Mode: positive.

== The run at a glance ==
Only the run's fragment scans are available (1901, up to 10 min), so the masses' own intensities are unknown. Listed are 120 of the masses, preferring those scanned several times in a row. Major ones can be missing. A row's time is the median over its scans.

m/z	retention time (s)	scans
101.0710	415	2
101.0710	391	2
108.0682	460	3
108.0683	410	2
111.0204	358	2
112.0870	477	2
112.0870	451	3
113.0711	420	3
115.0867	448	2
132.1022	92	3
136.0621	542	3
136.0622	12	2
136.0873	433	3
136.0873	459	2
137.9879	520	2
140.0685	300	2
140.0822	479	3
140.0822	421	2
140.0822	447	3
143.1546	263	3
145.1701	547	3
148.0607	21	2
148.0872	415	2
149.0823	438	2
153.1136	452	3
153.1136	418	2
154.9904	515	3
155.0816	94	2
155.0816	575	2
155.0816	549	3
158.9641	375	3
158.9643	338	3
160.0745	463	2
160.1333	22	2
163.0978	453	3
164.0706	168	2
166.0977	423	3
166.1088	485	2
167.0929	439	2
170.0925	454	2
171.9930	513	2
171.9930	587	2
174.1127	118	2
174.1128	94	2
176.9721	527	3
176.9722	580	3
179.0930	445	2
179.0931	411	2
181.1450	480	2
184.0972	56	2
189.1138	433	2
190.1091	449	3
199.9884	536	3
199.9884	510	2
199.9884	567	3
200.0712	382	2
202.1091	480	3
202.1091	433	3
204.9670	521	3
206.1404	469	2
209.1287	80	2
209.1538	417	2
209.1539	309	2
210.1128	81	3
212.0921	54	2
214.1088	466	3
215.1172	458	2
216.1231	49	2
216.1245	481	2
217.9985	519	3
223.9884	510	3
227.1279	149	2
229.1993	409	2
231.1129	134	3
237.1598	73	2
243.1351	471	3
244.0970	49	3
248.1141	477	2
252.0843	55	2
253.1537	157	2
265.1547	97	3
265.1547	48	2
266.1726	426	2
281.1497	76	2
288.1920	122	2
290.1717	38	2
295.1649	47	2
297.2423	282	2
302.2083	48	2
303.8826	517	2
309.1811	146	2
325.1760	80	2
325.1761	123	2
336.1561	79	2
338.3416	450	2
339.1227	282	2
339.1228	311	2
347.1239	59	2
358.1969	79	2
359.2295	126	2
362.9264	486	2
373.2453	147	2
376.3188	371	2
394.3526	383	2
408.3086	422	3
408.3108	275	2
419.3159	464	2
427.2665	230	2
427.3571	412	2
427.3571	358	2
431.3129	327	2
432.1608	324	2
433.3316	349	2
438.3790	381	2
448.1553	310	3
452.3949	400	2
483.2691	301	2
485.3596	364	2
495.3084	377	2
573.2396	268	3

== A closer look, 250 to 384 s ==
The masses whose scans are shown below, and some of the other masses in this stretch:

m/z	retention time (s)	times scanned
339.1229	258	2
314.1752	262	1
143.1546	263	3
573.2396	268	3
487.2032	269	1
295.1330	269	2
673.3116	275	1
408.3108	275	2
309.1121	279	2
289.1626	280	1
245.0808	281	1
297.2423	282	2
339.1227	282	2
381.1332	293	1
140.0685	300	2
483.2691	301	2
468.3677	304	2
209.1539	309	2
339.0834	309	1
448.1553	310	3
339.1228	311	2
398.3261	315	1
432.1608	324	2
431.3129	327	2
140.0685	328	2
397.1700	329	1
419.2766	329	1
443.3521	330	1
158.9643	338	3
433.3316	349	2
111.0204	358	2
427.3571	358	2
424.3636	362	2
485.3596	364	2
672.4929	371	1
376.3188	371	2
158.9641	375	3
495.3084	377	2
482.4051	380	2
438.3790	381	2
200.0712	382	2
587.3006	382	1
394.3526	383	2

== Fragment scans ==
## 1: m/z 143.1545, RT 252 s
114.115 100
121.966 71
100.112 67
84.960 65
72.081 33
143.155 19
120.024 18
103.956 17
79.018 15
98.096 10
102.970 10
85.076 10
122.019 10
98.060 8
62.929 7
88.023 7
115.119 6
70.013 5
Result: C8H19N2+; most likely C8H18N2 as [M+H]+. No structure assigned. (p = 0.73).
Peaks:
- 143.155 = C8H19N2+ precursor
- 100.112 = C6H14N+ (loss of C2H5N)
- 98.096 = C6H12N+ (loss of C2H7N)
- 85.076 = C4H9N2+ (loss of C4H10)
- 72.081 = C4H10N+ (loss of C4H9N)

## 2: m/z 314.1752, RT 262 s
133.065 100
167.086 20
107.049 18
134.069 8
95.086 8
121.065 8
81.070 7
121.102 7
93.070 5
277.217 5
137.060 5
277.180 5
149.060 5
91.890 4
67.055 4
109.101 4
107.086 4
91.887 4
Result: C19H24NO3+; most likely C19H20O3 as [M+NH4]+. No structure assigned. (p = 0.97).
Peaks:
- 167.086 = C13H11+
- 149.060 = C9H9O2+
- 137.060 = C8H9O2+
- 133.065 = C9H9O+
- 121.102 = C9H13+
- 121.065 = C8H9O+
- 109.101 = C8H13+
- 107.086 = C8H11+
- 107.049 = C7H7O+
- 95.086 = C7H11+
- 93.070 = C7H9+
- 81.070 = C6H9+
- 67.055 = C5H7+

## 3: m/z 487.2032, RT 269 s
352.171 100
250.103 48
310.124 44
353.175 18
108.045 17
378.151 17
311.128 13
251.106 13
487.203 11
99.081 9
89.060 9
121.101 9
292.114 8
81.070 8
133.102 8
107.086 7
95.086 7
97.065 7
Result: C29H28FN2O4+; most likely C29H27FN2O4 as [M+H]+. No structure assigned. (p = 0.92).
Structure candidates for C29H27FN2O4 [M+H]+, most likely first:
- CC(C)c1c(C(=O)Nc2ccc(O)cc2)c(-c2ccccc2)c(-c2ccc(F)cc2)n1CCC(=O)O (in silico): 0.22
- something else: 0.78
Peaks:
- 487.203 = C29H28FN2O4+ precursor
- 378.151 = C23H21FNO3+
- 310.124 = C19H17FNO2+
- 292.114 = C19H15FNO+
- 250.103 = C17H13FN+
- 121.101 = C9H13+
- 107.086 = C8H11+
- 99.081 = C6H11O+
- 97.065 = C6H9O+
- 95.086 = C7H11+
- 81.070 = C6H9+

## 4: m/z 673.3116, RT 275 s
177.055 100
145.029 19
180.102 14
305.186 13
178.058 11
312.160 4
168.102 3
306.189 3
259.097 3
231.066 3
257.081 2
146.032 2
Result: Formula candidates: C38H45N2O9+ 0.22.

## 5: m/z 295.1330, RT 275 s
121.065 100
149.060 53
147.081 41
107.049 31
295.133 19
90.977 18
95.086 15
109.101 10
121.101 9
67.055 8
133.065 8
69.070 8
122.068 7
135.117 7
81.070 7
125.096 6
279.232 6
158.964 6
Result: Ion formula C19H19O3+; adduct and structure open. (p = 0.94).
Peaks:
- 295.133 = C19H19O3+ precursor
- 149.060 = C9H9O2+
- 147.081 = C10H11O+
- 133.065 = C9H9O+
- 125.096 = C8H13O+
- 121.101 = C9H13+
- 121.065 = C8H9O+
- 109.101 = C8H13+
- 107.049 = C7H7O+
- 95.086 = C7H11+
- 81.070 = C6H9+
- 69.070 = C5H9+
- 67.055 = C5H7+

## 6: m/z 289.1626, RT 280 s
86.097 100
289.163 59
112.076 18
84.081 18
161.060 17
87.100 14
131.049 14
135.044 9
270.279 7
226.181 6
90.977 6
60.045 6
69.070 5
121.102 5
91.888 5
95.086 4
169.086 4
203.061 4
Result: C17H22NO3+; most likely C17H21NO3 as [M+H]+. No structure assigned. What was isolated is the M+1 isotope of that ion. (p = 0.73)

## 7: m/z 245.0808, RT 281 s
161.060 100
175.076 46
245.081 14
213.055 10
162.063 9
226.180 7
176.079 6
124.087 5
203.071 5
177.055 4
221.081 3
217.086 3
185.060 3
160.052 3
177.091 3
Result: Ion formula C14H13O4+; adduct and structure open. (p = 1.00).
Structure candidates, most likely first:
- COc1cc(C=CC2CC(O)=CC(=O)O2)ccc1O as [M+H-H2O]+: 0.09
- COc1ccc(C=Cc2cc(=O)cc(O)o2)cc1 as [M+H]+ (in silico): 0.04
- something else: 0.87
Peaks:
- 245.081 = C14H13O4+ precursor
- 213.055 = C13H9O3+ (loss of CH4O)
- 203.071 = C12H11O3+ (loss of C2H2O)
- 177.055 = C10H9O3+ (loss of C4H4O)
- 175.076 = C11H11O2+ (loss of C3H2O2)
- 161.060 = C10H9O2+ (loss of C4H4O2)

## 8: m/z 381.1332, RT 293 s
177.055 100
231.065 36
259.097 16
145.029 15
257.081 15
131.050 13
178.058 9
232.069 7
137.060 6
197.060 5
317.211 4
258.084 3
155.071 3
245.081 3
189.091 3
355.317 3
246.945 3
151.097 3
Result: C22H21O6+; most likely C22H20O6 as [M+H]+. No structure assigned. (p = 0.85).
Peaks:
- 259.097 = C15H15O4+
- 257.081 = C15H13O4+
- 231.065 = C13H11O4+
- 197.060 = C13H9O2+
- 177.055 = C10H9O3+
- 145.029 = C9H5O2+
- 137.060 = C8H9O2+
- 131.050 = C9H7O+

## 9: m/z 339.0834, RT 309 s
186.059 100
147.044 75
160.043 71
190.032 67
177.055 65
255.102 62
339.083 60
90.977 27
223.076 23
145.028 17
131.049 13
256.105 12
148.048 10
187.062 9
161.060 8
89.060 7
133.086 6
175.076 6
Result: [M+H]+ of C15H18N2O3S2; a weak lead is Pyochelin Methyl Ester, COC(=O)C1CSC(C2CSC(c3ccccc3O)=N2)N1C or something close to it. (p = 0.58).
Peaks:
- 339.083 = C15H19N2O3S2+ precursor
- 223.076 = C15H11O2+
- 190.032 = C10H8NOS+
- 186.059 = C8H12NO2S+
- 177.055 = C10H9O3+
- 175.076 = C11H11O2+
- 161.060 = C10H9O2+
- 160.043 = C6H10NO2S+
- 147.044 = C9H7O2+
- 145.028 = C9H5O2+
- 131.049 = C9H7O+

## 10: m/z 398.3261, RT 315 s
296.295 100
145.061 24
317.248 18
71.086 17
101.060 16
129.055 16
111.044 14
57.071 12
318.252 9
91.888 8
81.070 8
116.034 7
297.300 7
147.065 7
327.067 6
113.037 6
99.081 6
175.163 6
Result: Tentative composition C23H44NO4+. (p = 0.59).
Peaks:
- 317.248 = C21H33O2+
- 296.295 = C19H38NO+
- 129.055 = C6H9O3+
- 116.034 = C4H6NO3+
- 111.044 = C6H7O2+
- 101.060 = C5H9O2+
- 99.081 = C6H11O+
- 81.070 = C6H9+
- 71.086 = C5H11+
- 57.071 = C4H9+

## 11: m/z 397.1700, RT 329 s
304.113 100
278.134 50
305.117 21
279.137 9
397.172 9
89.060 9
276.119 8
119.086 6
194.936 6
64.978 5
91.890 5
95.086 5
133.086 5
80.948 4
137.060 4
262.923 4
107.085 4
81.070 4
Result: By mass alone: 119.086 C9H11+, 89.060 C4H9O2+.

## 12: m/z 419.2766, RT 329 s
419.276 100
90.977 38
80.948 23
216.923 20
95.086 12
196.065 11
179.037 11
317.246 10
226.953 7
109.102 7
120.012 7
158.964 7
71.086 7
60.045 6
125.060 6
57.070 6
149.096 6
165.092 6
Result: Ion formula C23H40NaO5+; adduct and structure open. This scan alone may not settle the call.

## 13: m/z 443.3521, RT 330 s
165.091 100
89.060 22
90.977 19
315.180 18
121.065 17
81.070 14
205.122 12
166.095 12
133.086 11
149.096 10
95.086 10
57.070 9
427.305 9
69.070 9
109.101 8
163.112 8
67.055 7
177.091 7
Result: C29H47O3+; most likely C29H46O3 as [M+H]+. No structure assigned. (p = 0.79).
Structure candidates for C29H46O3 [M+H]+, most likely first:
- CC(C)=CCCC(C)=CCCC(C)=CCCC(C)(O)CCc1c(C)c(O)c(C)c(C)c1O: 0.17
- CC(C)=CCCC(C)=CCCC(C)=CCCC(C)(O)CCc1c(C)c(C)c(O)c(O)c1C: 0.05
- something else: 0.78
Peaks:
- 205.122 = C13H17O2+
- 177.091 = C11H13O2+
- 165.091 = C10H13O2+
- 163.112 = C11H15O+
- 149.096 = C10H13O+
- 121.065 = C8H9O+
- 109.101 = C8H13+
- 95.086 = C7H11+
- 81.070 = C6H9+
- 69.070 = C5H9+
- 67.055 = C5H7+
- 57.070 = C4H9+

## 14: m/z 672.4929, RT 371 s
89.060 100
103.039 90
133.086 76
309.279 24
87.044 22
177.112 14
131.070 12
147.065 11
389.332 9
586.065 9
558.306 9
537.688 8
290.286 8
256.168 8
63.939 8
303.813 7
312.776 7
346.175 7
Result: By mass alone: 147.065 C6H11O4+, 133.086 C6H13O3+, 131.070 C6H11O3+, 103.039 C4H7O3+, 89.060 C4H9O2+, 87.044 C4H7O2+. Possible markers: 133.086 (polyethylene glycol unit), 89.060 (polyethylene glycol unit). Formula candidates: C35H72NNaO7P+ 0.28.

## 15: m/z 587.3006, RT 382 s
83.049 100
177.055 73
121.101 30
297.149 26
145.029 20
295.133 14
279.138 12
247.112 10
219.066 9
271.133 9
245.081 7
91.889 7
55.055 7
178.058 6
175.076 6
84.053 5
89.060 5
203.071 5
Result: C36H43O7+; most likely C36H42O7 as [M+H]+. No structure assigned. (p = 0.70). Class: Diarylheptanoids.
Peaks:
- 297.149 = C19H21O3+
- 295.133 = C19H19O3+
- 279.138 = C19H19O2+
- 271.133 = C17H19O3+
- 247.112 = C18H15O+
- 245.081 = C14H13O4+
- 219.066 = C12H11O4+
- 203.071 = C12H11O3+
- 177.055 = C10H9O3+
- 175.076 = C11H11O2+
- 145.029 = C9H5O2+
- 121.101 = C9H13+
- 83.049 = C5H7O+
- 55.055 = C4H7+

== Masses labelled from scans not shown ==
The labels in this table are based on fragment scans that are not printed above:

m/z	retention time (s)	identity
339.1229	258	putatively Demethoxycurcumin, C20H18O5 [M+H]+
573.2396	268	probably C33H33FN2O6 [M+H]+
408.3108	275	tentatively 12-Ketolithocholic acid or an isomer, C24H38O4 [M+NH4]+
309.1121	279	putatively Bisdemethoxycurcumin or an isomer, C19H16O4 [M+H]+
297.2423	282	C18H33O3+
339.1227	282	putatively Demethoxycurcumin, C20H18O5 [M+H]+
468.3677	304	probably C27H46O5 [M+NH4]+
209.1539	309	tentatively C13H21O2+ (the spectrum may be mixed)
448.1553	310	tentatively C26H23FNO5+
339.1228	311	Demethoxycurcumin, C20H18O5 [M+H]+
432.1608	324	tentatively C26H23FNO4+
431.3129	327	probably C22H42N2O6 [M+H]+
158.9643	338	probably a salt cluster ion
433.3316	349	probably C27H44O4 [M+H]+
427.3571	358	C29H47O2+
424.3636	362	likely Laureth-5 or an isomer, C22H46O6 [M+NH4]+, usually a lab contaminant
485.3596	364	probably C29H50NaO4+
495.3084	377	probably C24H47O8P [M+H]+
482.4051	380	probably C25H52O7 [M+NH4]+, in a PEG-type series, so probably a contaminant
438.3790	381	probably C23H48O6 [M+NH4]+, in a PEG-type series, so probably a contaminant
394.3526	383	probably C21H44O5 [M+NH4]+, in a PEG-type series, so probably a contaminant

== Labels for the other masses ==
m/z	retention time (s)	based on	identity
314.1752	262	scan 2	probably C19H20O3 [M+NH4]+
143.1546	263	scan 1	probably C8H18N2 [M+H]+
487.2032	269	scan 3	probably C29H27FN2O4 [M+H]+
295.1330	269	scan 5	C19H19O3+
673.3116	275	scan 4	unknown
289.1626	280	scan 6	perhaps an isotope peak of C17H22NO3+
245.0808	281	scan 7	C14H13O4+
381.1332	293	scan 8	probably C22H20O6 [M+H]+
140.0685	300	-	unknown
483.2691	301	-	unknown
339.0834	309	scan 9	tentatively Pyochelin Methyl Ester or an isomer, C15H18N2O3S2 [M+H]+
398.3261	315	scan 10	tentatively C23H44NO4+
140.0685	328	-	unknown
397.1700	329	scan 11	unknown
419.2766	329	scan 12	probably C23H40NaO5+
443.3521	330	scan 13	probably C29H46O3 [M+H]+
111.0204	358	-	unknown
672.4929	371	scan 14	unknown
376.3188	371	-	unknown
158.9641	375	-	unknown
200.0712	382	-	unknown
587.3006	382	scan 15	probably C36H42O7 [M+H]+